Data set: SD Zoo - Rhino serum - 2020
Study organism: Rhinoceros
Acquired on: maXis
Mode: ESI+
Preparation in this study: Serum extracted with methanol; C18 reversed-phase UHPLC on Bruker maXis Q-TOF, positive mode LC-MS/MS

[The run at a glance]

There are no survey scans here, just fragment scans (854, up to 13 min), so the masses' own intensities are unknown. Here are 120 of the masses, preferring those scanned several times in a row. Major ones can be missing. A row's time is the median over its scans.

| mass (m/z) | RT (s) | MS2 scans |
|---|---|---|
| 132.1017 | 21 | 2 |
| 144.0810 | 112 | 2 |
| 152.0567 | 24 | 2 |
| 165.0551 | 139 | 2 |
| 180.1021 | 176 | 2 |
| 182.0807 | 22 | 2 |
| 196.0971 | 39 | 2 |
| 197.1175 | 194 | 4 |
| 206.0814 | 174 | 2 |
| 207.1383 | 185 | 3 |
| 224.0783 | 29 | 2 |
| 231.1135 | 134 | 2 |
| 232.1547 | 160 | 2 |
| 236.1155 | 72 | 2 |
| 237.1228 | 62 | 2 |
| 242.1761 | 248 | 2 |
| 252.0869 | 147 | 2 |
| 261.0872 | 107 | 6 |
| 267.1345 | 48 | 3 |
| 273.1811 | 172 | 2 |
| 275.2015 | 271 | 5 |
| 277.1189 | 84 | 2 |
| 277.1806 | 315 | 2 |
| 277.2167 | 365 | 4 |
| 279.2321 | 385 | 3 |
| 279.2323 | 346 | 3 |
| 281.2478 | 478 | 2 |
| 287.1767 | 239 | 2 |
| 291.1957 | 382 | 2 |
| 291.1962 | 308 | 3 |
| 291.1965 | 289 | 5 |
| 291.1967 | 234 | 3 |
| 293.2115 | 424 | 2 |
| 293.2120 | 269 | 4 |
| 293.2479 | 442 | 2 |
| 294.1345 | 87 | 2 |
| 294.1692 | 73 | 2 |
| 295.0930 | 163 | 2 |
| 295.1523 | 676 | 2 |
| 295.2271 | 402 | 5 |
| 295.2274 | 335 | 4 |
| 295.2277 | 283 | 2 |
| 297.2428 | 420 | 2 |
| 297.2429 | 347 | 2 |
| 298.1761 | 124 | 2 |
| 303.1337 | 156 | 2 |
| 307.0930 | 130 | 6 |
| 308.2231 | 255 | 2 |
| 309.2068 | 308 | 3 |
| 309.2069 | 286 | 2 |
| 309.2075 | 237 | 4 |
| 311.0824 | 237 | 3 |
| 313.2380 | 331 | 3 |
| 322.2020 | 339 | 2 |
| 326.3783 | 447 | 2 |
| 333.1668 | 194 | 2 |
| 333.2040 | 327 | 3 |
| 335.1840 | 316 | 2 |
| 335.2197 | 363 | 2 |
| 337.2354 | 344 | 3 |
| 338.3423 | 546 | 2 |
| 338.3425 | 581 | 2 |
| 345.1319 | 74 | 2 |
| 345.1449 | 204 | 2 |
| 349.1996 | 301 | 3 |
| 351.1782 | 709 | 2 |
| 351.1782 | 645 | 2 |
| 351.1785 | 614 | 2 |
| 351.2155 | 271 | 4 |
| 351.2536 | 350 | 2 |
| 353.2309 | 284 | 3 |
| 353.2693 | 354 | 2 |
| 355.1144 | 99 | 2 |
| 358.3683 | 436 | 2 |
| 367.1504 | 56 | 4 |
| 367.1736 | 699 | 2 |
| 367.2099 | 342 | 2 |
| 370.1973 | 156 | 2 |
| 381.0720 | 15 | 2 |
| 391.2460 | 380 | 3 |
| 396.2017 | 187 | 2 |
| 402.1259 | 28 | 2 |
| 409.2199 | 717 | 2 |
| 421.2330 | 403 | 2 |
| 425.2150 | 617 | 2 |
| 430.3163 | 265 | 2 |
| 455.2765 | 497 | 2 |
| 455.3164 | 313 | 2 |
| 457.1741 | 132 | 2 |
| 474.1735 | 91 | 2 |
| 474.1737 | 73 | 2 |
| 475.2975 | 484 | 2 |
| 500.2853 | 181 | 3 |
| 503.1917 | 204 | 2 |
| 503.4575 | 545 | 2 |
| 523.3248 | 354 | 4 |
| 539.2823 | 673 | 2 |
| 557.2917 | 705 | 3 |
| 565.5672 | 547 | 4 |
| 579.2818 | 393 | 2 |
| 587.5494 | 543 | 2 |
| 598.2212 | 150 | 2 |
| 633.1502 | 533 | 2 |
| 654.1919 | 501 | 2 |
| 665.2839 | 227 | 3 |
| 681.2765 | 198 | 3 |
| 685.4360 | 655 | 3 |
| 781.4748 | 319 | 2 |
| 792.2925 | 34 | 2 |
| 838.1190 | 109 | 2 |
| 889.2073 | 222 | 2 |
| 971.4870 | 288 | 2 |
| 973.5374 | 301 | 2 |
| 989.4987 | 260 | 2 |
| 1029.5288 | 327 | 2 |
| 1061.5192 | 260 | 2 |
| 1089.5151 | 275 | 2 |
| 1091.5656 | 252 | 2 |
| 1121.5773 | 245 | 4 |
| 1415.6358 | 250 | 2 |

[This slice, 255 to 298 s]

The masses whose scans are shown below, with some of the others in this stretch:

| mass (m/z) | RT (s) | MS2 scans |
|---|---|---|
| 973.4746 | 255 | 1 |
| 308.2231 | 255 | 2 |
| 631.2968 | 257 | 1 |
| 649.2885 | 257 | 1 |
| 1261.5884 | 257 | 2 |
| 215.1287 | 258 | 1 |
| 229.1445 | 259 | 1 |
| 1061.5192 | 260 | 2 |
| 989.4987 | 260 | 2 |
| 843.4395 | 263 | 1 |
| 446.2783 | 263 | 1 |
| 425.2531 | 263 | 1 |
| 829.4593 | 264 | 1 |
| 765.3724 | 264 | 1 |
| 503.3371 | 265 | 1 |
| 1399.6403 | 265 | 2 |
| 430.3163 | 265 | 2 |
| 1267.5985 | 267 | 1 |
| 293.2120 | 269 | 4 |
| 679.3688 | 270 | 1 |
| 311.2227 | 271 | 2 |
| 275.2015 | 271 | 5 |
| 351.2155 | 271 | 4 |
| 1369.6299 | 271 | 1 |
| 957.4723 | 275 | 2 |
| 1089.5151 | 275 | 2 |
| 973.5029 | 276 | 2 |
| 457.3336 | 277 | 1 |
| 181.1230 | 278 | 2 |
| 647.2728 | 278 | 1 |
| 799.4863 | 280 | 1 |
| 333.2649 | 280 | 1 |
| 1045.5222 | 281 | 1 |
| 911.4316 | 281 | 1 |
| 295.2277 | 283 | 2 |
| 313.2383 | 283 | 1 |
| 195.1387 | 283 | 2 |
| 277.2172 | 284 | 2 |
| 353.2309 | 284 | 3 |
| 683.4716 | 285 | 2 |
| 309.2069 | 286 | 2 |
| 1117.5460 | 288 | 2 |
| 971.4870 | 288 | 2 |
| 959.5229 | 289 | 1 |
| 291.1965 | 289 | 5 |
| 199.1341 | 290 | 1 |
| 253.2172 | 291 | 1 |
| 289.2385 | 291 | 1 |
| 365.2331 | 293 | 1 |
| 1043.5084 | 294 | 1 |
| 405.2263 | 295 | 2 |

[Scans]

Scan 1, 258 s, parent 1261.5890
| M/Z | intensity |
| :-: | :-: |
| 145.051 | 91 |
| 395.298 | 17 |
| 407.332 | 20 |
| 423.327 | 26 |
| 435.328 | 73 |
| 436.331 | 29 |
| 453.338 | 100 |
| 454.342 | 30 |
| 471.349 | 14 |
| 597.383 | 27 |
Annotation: [M+H-2H2O]+ of C60H96O30; a weak lead is Ladyginoside D, CC1(C)CCC2(C(=O)OC3OC(COC4OC(CO)C(OC5OC(CO)C(O)C(O)C5O)C(O)C4O)C(O)C(O)C3O)CCC3(C)C(=CCC4C5(C)CCC(OC6OC(C(=O)O)C(OC7OC(CO)C(O)C(O)C7O)C(O)C6O)C(C)(CO)C5CCC43C)C2C1 or something close to it.
Peak assignments:
- 145.051 = C6H9O4+
- 395.298 = C27H39O2+
- 407.332 = C29H43O+
- 423.327 = C29H43O2+
- 435.328 = C30H43O2+
- 453.338 = C30H45O3+
- 471.349 = C30H47O4+

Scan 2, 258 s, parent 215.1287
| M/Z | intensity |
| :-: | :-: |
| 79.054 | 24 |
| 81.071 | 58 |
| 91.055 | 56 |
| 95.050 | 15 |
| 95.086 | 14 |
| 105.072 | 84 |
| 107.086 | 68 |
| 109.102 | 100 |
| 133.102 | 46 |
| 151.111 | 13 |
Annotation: C11H19O4+; most likely C11H18O4 as [M+H]+. No structure assigned.
Peak assignments:
- 79.054 = C6H7+ (C5H12O4 lost)
- 81.071 = C6H9+ (C5H10O4 lost)
- 91.055 = C7H7+
- 95.050 = C6H7O+ (C5H12O3 lost)
- 95.086 = C7H11+ (C4H8O4 lost)
- 107.086 = C8H11+ (C3H8O4 lost)
- 109.102 = C8H13+ (C3H6O4 lost)
- 133.102 = C10H13+

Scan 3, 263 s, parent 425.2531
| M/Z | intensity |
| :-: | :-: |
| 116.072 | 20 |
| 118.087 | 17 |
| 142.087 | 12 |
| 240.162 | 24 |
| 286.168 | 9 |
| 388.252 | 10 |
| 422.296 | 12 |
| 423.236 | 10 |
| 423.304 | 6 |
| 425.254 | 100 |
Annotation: Fragments with one fitting formula: 118.087 C5H12NO2+, 116.072 C5H10NO2+. Formula: undetermined. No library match.

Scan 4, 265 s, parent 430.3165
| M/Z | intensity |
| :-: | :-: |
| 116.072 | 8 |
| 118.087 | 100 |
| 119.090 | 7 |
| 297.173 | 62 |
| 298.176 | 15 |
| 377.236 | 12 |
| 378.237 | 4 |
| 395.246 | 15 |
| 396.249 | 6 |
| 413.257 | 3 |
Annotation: Fragments with one fitting formula: 118.087 C5H12NO2+, 116.072 C5H10NO2+. Formula: undetermined. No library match.

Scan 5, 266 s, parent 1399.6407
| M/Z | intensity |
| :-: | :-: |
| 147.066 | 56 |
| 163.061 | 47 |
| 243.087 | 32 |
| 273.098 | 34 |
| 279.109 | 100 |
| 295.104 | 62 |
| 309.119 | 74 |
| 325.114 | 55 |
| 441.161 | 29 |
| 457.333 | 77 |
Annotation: Formula: undetermined. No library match.

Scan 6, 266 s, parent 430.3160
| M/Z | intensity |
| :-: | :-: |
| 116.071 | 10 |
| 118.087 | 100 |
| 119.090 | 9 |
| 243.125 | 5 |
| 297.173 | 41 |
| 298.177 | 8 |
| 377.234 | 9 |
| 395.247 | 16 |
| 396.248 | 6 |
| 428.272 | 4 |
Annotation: Fragments with one fitting formula: 118.087 C5H12NO2+, 116.071 C5H10NO2+. Formula: undetermined. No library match.

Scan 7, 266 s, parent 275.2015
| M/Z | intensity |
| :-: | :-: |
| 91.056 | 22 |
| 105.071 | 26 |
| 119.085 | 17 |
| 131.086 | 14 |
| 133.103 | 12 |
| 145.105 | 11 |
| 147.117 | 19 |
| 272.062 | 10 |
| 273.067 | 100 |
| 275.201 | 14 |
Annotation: Ion formula C18H27O2+; adduct and structure open. Possibly formed in the source.

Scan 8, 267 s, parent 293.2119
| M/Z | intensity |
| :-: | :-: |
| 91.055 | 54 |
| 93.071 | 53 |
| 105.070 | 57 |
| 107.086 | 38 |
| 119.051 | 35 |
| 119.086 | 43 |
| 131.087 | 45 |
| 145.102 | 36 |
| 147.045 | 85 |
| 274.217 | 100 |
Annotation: C18H29O3+; most likely C18H28O3 as [M+H]+. No structure assigned.
Peak assignments:
- 91.055 = C7H7+
- 93.071 = C7H9+
- 105.070 = C8H9+ (C10H20O3 lost)
- 107.086 = C8H11+ (C10H18O3 lost)
- 119.051 = C8H7O+ (C10H22O2 lost)
- 119.086 = C9H11+ (C9H18O3 lost)
- 131.087 = C10H11+ (C8H18O3 lost)
- 145.102 = C11H13+ (C7H16O3 lost)
- 147.045 = C9H7O2+

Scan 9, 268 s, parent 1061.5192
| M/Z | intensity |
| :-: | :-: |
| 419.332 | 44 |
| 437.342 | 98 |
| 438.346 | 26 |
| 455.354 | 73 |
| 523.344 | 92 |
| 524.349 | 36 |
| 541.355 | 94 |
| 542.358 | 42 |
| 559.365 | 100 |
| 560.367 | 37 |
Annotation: Ion formula probably C51H81O23+. Class: Steroids and steroid derivatives.
Peak assignments:
- 419.332 = C30H43O+
- 437.342 = C30H45O2+
- 455.354 = C30H47O3+

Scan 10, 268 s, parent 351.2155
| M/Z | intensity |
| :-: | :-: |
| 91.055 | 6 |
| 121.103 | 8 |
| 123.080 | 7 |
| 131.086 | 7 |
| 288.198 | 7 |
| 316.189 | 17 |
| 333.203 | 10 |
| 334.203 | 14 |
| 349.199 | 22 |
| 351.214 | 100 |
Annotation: Fragments with one fitting formula: 131.086 C10H11+, 91.055 C7H7+. Possible markers: 91.055 (benzyl or tropylium). Formula: undetermined. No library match.

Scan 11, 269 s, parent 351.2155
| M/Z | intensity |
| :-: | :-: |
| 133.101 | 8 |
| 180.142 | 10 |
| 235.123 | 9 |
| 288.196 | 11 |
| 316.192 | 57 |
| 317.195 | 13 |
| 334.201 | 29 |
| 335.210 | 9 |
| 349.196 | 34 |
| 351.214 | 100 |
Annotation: Formula: undetermined. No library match.

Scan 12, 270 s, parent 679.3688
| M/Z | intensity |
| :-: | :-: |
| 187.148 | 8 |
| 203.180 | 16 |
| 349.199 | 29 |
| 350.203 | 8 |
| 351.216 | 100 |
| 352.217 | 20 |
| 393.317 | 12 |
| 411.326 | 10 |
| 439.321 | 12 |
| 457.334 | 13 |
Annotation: Ion formula probably C36H55O12+.
Peak assignments:
- 187.148 = C14H19+
- 203.180 = C15H23+
- 349.199 = C27H25+
- 351.216 = C20H31O5+
- 393.317 = C28H41O+
- 411.326 = C28H43O2+
- 439.321 = C29H43O3+
- 457.334 = C29H45O4+

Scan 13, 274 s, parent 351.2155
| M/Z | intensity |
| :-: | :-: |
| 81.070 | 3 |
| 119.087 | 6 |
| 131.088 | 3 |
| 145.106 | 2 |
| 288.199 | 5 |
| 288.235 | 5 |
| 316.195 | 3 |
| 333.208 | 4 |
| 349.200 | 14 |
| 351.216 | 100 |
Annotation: Ion formula probably C20H31O5+.

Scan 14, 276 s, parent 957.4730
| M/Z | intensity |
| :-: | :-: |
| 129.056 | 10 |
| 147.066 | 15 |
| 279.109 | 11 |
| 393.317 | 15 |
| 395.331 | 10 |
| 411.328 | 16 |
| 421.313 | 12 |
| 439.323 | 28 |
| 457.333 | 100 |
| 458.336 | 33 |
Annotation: [M+H]+ of C47H72O20; a weak lead is CC1OC(OC2C(OC(=O)C34CCC(C)(C)CC3C3=CCC5C6(C)CC(O)C(OC7OC(C(=O)O)C(O)C(O)C7O)C(C)(C(=O)O)C6CCC5(C)C3(C)CC4)OCC(O)C2O)C(O)C(O)C1O or something close to it. Class: Prenol lipids.
Peak assignments:
- 129.056 = C6H9O3+
- 147.066 = C6H11O4+
- 279.109 = C11H19O8+
- 393.317 = C28H41O+
- 395.331 = C28H43O+
- 411.328 = C28H43O2+
- 421.313 = C29H41O2+
- 439.323 = C29H43O3+
- 457.333 = C29H45O4+
Structure candidates for C47H72O20 [M+H]+, most likely first:
- CC1OC(OC2C(OC(=O)C34CCC(C)(C)CC3C3=CCC5C6(C)CC(O)C(OC7OC(C(=O)O)C(O)C(O)C7O)C(C)(C(=O)O)C6CCC5(C)C3(C)CC4)OCC(O)C2O)C(O)C(O)C1O, p=0.41
- Celosin H, CC1(C)CCC2(C(=O)OC3OC(CO)C(O)C(O)C3O)CCC3(C)C(=CCC4C5(C)CC(O)C(OC6OC(C(=O)O)C(O)C(OC7OCC(O)C(O)C7O)C6O)C(C)(C=O)C5CCC43C)C2C1, p=0.03
- CC1OC(OC(=O)C23CCC(C)(C)CC2C2=CCC4C5(C)CC(O)C(OC6OC(C(=O)O)C(O)C(O)C6O)C(C)(C(=O)O)C5CCC4(C)C2(C)CC3)C(OC2OCC(O)C(O)C2O)C(O)C1O (in silico), p=0.03
- none of these, p=0.53

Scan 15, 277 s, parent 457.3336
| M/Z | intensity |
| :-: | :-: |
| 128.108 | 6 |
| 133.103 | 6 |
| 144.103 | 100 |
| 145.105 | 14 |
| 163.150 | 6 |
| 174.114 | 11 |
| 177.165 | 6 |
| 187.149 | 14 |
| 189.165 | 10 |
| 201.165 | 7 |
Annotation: Fragments with one fitting formula: 163.150 C12H19+, 133.103 C10H13+, 128.108 C7H14NO+. Formula: undetermined. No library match.

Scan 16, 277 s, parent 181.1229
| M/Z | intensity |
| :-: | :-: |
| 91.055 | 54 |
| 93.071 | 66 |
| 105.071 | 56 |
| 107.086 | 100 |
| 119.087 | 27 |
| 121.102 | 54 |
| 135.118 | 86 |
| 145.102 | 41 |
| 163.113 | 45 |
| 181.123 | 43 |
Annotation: C11H17O2+; most likely C11H16O2 as [M+H]+. No structure assigned.
Peak assignments:
- 91.055 = C7H7+ (C4H10O2 lost)
- 93.071 = C7H9+ (C4H8O2 lost)
- 105.071 = C8H9+ (C3H8O2 lost)
- 107.086 = C8H11+ (C3H6O2 lost)
- 119.087 = C9H11+ (C2H6O2 lost)
- 121.102 = C9H13+ (C2H4O2 lost)
- 135.118 = C10H15+ (CH2O2 lost)
- 145.102 = C11H13+ (2 H2O lost)
- 163.113 = C11H15O+ (H2O lost)
- 181.123 = precursor

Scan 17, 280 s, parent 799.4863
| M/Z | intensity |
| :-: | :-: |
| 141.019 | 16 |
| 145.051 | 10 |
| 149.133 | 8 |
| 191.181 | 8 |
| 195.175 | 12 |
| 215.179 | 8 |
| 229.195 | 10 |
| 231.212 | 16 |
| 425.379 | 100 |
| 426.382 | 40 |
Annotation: C42H71O14+; most likely C42H70O14 as [M+H]+. No structure assigned.
Peak assignments:
- 141.019 = C6H5O4+
- 145.051 = C6H9O4+
- 149.133 = C11H17+
- 191.181 = C14H23+
- 195.175 = C13H23O+
- 215.179 = C16H23+
- 229.195 = C17H25+
- 231.212 = C17H27+
- 425.379 = C30H49O+

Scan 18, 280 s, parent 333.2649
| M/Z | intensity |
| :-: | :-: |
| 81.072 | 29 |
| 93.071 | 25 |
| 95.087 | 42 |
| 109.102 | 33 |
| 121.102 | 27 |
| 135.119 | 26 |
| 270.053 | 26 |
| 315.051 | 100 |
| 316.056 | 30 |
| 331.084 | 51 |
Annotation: C18H37O5+; most likely C18H36O5 as [M+H]+. No structure assigned. Much of the strong signal is not assigned to this ion.

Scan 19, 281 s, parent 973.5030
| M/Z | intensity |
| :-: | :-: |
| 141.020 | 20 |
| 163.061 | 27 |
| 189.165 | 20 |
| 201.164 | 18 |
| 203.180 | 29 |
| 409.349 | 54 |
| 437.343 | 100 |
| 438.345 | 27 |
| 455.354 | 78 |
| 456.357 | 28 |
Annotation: [M+H]+ of C48H76O20; a weak lead is CC1(C)CCC2(C(=O)OC3OC(CO)C(O)C(O)C3O)CCC3(C)C(=CCC4C5(C)CCC(OC6OC(CO)C(O)C(OC7OC(C(=O)O)C(O)C(O)C7O)C6O)C(C)(CO)C5CCC43C)C2C1 or something close to it. Class: Prenol lipids.
Peak assignments:
- 141.020 = C6H5O4+
- 163.061 = C6H11O5+
- 189.165 = C14H21+
- 201.164 = C15H21+
- 203.180 = C15H23+
- 409.349 = C29H45O+
- 437.343 = C30H45O2+
- 455.354 = C30H47O3+

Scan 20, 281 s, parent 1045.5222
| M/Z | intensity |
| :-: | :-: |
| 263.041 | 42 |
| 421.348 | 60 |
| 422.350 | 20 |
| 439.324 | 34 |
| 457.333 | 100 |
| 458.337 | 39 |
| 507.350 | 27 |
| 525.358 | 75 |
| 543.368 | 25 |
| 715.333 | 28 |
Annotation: C51H81O22+; most likely C51H80O22 as [M+H]+. No structure assigned.
Peak assignments:
- 263.041 = C9H11O9+
- 421.348 = C30H45O+
- 439.324 = C29H43O3+
- 457.333 = C29H45O4+
- 507.350 = C33H47O4+

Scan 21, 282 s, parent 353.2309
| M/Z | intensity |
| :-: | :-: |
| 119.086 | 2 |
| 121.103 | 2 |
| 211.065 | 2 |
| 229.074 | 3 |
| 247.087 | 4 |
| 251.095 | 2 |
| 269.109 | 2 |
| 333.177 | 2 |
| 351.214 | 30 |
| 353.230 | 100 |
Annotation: Ion formula C18H34NaO5+; adduct and structure open.

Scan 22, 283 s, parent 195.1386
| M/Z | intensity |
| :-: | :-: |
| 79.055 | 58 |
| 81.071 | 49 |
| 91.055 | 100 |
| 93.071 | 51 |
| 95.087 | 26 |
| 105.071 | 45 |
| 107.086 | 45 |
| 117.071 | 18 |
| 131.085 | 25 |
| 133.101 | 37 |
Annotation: Ion formula C12H19O2+; adduct and structure open.
Peak assignments:
- 79.055 = C6H7+ (C6H12O2 lost)
- 81.071 = C6H9+ (C6H10O2 lost)
- 91.055 = C7H7+ (C5H12O2 lost)
- 93.071 = C7H9+ (C5H10O2 lost)
- 105.071 = C8H9+ (C4H10O2 lost)
- 107.086 = C8H11+ (C4H8O2 lost)
- 117.071 = C9H9+
- 133.101 = C10H13+ (C2H6O2 lost)

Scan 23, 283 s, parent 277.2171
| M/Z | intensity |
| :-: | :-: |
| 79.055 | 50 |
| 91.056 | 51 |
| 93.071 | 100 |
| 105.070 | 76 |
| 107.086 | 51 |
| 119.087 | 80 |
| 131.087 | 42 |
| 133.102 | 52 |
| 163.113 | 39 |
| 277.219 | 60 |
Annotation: Ion formula C18H29O2+; adduct and structure open.
Peak assignments:
- 79.055 = C6H7+ (C12H22O2 lost)
- 91.056 = C7H7+ (C11H22O2 lost)
- 93.071 = C7H9+ (C11H20O2 lost)
- 105.070 = C8H9+ (C10H20O2 lost)
- 107.086 = C8H11+ (C10H18O2 lost)
- 119.087 = C9H11+ (C9H18O2 lost)
- 131.087 = C10H11+ (C8H18O2 lost)
- 133.102 = C10H13+ (C8H16O2 lost)
- 163.113 = C11H15O+ (C7H14O lost)
- 277.219 = precursor

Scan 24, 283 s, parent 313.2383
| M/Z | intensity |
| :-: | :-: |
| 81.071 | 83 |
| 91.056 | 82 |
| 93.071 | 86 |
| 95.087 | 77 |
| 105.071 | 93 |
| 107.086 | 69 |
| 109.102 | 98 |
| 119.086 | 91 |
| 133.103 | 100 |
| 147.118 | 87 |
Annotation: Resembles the [M+H-H2O]+ spectrum of FA 18:2;O3 (m/z 311.2217); the precursor differs by +H2. That gives C18H33O4+. Treat the relationship as a lead only.
Peak assignments:
- 81.071 = C6H9+
- 91.056 = C7H7+
- 93.071 = C7H9+
- 105.071 = C8H9+
- 107.086 = C8H11+
- 109.102 = C8H13+
- 119.086 = C9H11+
- 133.103 = C10H13+
- 147.118 = C11H15+

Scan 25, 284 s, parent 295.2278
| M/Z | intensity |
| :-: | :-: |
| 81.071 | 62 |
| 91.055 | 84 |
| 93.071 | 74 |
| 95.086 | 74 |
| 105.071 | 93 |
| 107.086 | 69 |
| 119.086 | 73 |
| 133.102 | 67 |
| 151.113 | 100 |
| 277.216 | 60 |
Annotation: C18H31O3+; most likely C18H30O3 as [M+H]+. No structure assigned.
Peak assignments:
- 81.071 = C6H9+
- 91.055 = C7H7+
- 93.071 = C7H9+
- 95.086 = C7H11+
- 105.071 = C8H9+ (C10H22O3 lost)
- 107.086 = C8H11+ (C10H20O3 lost)
- 119.086 = C9H11+ (C9H20O3 lost)
- 133.102 = C10H13+ (C8H18O3 lost)
- 151.113 = C10H15O+ (C8H16O2 lost)
- 277.216 = C18H29O2+ (H2O lost)

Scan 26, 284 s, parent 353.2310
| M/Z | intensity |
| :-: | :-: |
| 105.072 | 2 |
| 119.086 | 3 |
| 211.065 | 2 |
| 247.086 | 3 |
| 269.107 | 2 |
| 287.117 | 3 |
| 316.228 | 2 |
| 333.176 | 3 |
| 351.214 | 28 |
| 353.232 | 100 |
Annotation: Ion formula C18H34NaO5+; adduct and structure open. A better scan would help confirm this.

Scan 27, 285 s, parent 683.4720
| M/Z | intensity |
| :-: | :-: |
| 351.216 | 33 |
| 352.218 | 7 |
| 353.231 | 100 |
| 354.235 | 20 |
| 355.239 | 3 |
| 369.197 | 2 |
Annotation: Ion formula probably C36H68NaO10+.
Peak assignments:
- 353.231 = C18H34NaO5+

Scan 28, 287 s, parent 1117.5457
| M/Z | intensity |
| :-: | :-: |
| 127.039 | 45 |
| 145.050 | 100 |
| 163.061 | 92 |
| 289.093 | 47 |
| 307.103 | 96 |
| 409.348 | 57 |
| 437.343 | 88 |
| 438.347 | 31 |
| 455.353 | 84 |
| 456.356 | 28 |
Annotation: Ion formula C54H85O24+; adduct and structure open. Class: Prenol lipids.
Peak assignments:
- 127.039 = C6H7O3+
- 145.050 = C6H9O4+
- 163.061 = C6H11O5+
- 289.093 = C12H17O8+
- 307.103 = C12H19O9+
- 409.348 = C29H45O+
- 437.343 = C30H45O2+
- 455.353 = C30H47O3+

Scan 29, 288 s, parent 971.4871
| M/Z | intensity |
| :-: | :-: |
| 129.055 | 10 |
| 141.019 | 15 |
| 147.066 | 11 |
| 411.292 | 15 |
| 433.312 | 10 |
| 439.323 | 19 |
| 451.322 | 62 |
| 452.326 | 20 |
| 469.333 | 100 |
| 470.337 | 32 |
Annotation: [M+H]+ of C48H74O20; a weak lead is CC1OC(OC2C(OC3C(OC4CCC5(C)C(CCC6(C)C5CC=C5C7CC(C)(C(=O)O)CC(=O)C7(C)CCC56C)C4(C)CO)OC(C(=O)O)C(O)C3O)OC(CO)C(O)C2O)C(O)C(O)C1O or something close to it. Class: Prenol lipids.
Peak assignments:
- 129.055 = C6H9O3+
- 141.019 = C6H5O4+
- 147.066 = C6H11O4+
- 411.292 = C27H39O3+
- 433.312 = C30H41O2+
- 439.323 = C29H43O3+
- 451.322 = C30H43O3+
- 469.333 = C30H45O4+

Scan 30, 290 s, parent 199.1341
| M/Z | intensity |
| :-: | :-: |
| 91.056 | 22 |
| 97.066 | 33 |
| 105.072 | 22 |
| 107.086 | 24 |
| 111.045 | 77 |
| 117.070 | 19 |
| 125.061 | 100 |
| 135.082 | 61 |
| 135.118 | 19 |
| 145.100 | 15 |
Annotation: C11H19O3+; most likely C11H18O3 as [M+H]+. No structure assigned.
Peak assignments:
- 97.066 = C6H9O+ (C5H10O2 lost)
- 107.086 = C8H11+ (C3H8O3 lost)
- 111.045 = C6H7O2+ (C5H12O lost)
- 117.070 = C9H9+
- 125.061 = C7H9O2+ (C4H10O lost)
- 135.082 = C9H11O+
- 135.118 = C10H15+ (CH2O2 + H2O lost)

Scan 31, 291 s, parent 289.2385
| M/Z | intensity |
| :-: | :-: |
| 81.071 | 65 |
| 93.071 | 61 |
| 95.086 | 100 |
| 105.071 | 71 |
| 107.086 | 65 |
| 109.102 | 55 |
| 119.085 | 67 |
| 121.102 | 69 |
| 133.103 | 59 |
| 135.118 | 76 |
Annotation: C16H33O4+; most likely C16H32O4 as [M+H]+. No structure assigned.
Peak assignments:
- 93.071 = C7H9+
- 95.086 = C7H11+
- 105.071 = C8H9+
- 107.086 = C8H11+
- 109.102 = C8H13+
- 121.102 = C9H13+
- 133.103 = C10H13+
- 135.118 = C10H15+
Structure candidates for C16H32O4 [M+H]+, most likely first:
- 9,16-dihydroxy-palmitic acid, O=C(O)CCCCCCCC(O)CCCCCCCO, p=0.06
- 10,16-dihydroxyhexadecanoic acid, O=C(O)CCCCCCCCC(O)CCCCCCO, p=0.05
- 8,16-dihydroxyhexadecanoic acid, O=C(O)CCCCCCC(O)CCCCCCCCO, p=0.04
- none of these, p=0.85

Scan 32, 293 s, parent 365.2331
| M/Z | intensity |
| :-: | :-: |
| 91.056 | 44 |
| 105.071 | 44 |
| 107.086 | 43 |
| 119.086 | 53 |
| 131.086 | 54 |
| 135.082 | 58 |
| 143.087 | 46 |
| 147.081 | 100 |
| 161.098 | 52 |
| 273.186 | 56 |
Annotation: Ion formula C21H33O5+; adduct and structure open.
Peak assignments:
- 91.056 = C7H7+
- 105.071 = C8H9+
- 107.086 = C8H11+
- 119.086 = C9H11+
- 131.086 = C10H11+
- 135.082 = C9H11O+
- 143.087 = C11H11+
- 147.081 = C10H11O+
- 161.098 = C11H13O+
- 273.186 = C18H25O2+ (C3H8O3 lost)

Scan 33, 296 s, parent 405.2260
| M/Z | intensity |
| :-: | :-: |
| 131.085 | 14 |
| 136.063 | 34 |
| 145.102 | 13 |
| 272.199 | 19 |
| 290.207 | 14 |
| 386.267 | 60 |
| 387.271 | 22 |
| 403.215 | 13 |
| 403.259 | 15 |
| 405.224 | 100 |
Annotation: Fragments with one fitting formula: 145.102 C11H13+. Formula: undetermined. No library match.

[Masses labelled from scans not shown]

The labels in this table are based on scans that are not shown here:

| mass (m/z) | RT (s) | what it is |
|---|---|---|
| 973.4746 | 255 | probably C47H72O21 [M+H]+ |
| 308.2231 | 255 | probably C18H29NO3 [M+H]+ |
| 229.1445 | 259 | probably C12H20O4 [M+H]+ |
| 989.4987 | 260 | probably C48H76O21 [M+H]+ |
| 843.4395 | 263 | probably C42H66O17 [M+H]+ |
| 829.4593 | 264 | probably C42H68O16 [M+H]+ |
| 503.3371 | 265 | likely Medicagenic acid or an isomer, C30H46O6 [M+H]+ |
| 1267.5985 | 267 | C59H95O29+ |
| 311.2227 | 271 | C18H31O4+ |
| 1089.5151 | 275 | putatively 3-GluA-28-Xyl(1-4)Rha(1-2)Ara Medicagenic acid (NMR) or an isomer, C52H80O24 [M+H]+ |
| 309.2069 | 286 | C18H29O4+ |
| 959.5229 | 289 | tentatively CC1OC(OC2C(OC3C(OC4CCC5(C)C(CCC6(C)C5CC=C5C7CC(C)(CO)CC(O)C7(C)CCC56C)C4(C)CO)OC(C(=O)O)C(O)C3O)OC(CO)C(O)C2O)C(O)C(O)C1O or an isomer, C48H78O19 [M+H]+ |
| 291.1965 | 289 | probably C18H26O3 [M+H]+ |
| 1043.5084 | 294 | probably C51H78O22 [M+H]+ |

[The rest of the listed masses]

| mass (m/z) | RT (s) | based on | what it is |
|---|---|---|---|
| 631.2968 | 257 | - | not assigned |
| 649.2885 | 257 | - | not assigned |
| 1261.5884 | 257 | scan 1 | tentatively Ladyginoside D or an isomer, C60H96O30 [M+H-2H2O]+ |
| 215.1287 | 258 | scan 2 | probably C11H18O4 [M+H]+ |
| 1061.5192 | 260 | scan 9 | tentatively C51H81O23+ |
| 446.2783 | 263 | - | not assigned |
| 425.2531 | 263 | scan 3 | not assigned |
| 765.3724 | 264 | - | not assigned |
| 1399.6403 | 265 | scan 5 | not assigned |
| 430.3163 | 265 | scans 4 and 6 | not assigned |
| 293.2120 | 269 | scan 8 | probably C18H28O3 [M+H]+ |
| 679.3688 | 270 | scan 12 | tentatively C36H55O12+ |
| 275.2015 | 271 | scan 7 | probably C18H27O2+ |
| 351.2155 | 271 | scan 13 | tentatively C20H31O5+ |
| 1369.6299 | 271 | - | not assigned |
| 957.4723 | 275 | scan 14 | tentatively CC1OC(OC2C(OC(=O)C34CCC(C)(C)CC3C3=CCC5C6(C)CC(O)C(OC7OC(C(=O)O)C(O)C(O)C7O)C(C)(C(=O)O)C6CCC5(C)C3(C)CC4)OCC(O)C2O)C(O)C(O)C1O or an isomer, C47H72O20 [M+H]+ |
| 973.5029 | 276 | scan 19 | tentatively CC1(C)CCC2(C(=O)OC3OC(CO)C(O)C(O)C3O)CCC3(C)C(=CCC4C5(C)CCC(OC6OC(CO)C(O)C(OC7OC(C(=O)O)C(O)C(O)C7O)C6O)C(C)(CO)C5CCC43C)C2C1 or an isomer, C48H76O20 [M+H]+ |
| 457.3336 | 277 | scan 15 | not assigned |
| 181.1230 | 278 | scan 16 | probably C11H16O2 [M+H]+ |
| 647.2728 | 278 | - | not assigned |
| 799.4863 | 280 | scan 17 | probably C42H70O14 [M+H]+ |
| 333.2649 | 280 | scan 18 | probably C18H36O5 [M+H]+ (the spectrum may be mixed) |
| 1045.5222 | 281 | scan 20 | probably C51H80O22 [M+H]+ |
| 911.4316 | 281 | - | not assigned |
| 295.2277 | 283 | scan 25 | probably C18H30O3 [M+H]+ |
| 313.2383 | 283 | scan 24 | C18H33O4+ |
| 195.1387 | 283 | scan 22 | C12H19O2+ |
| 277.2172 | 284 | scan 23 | C18H29O2+ |
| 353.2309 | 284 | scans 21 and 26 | probably C18H34NaO5+ |
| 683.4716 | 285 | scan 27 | tentatively C36H68NaO10+ |
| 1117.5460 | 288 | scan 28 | C54H85O24+ |
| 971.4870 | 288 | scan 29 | tentatively CC1OC(OC2C(OC3C(OC4CCC5(C)C(CCC6(C)C5CC=C5C7CC(C)(C(=O)O)CC(=O)C7(C)CCC56C)C4(C)CO)OC(C(=O)O)C(O)C3O)OC(CO)C(O)C2O)C(O)C(O)C1O or an isomer, C48H74O20 [M+H]+ |
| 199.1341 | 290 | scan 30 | probably C11H18O3 [M+H]+ |
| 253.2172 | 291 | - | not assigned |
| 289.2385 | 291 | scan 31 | probably C16H32O4 [M+H]+ |
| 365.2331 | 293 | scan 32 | C21H33O5+ |
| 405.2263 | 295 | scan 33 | not assigned |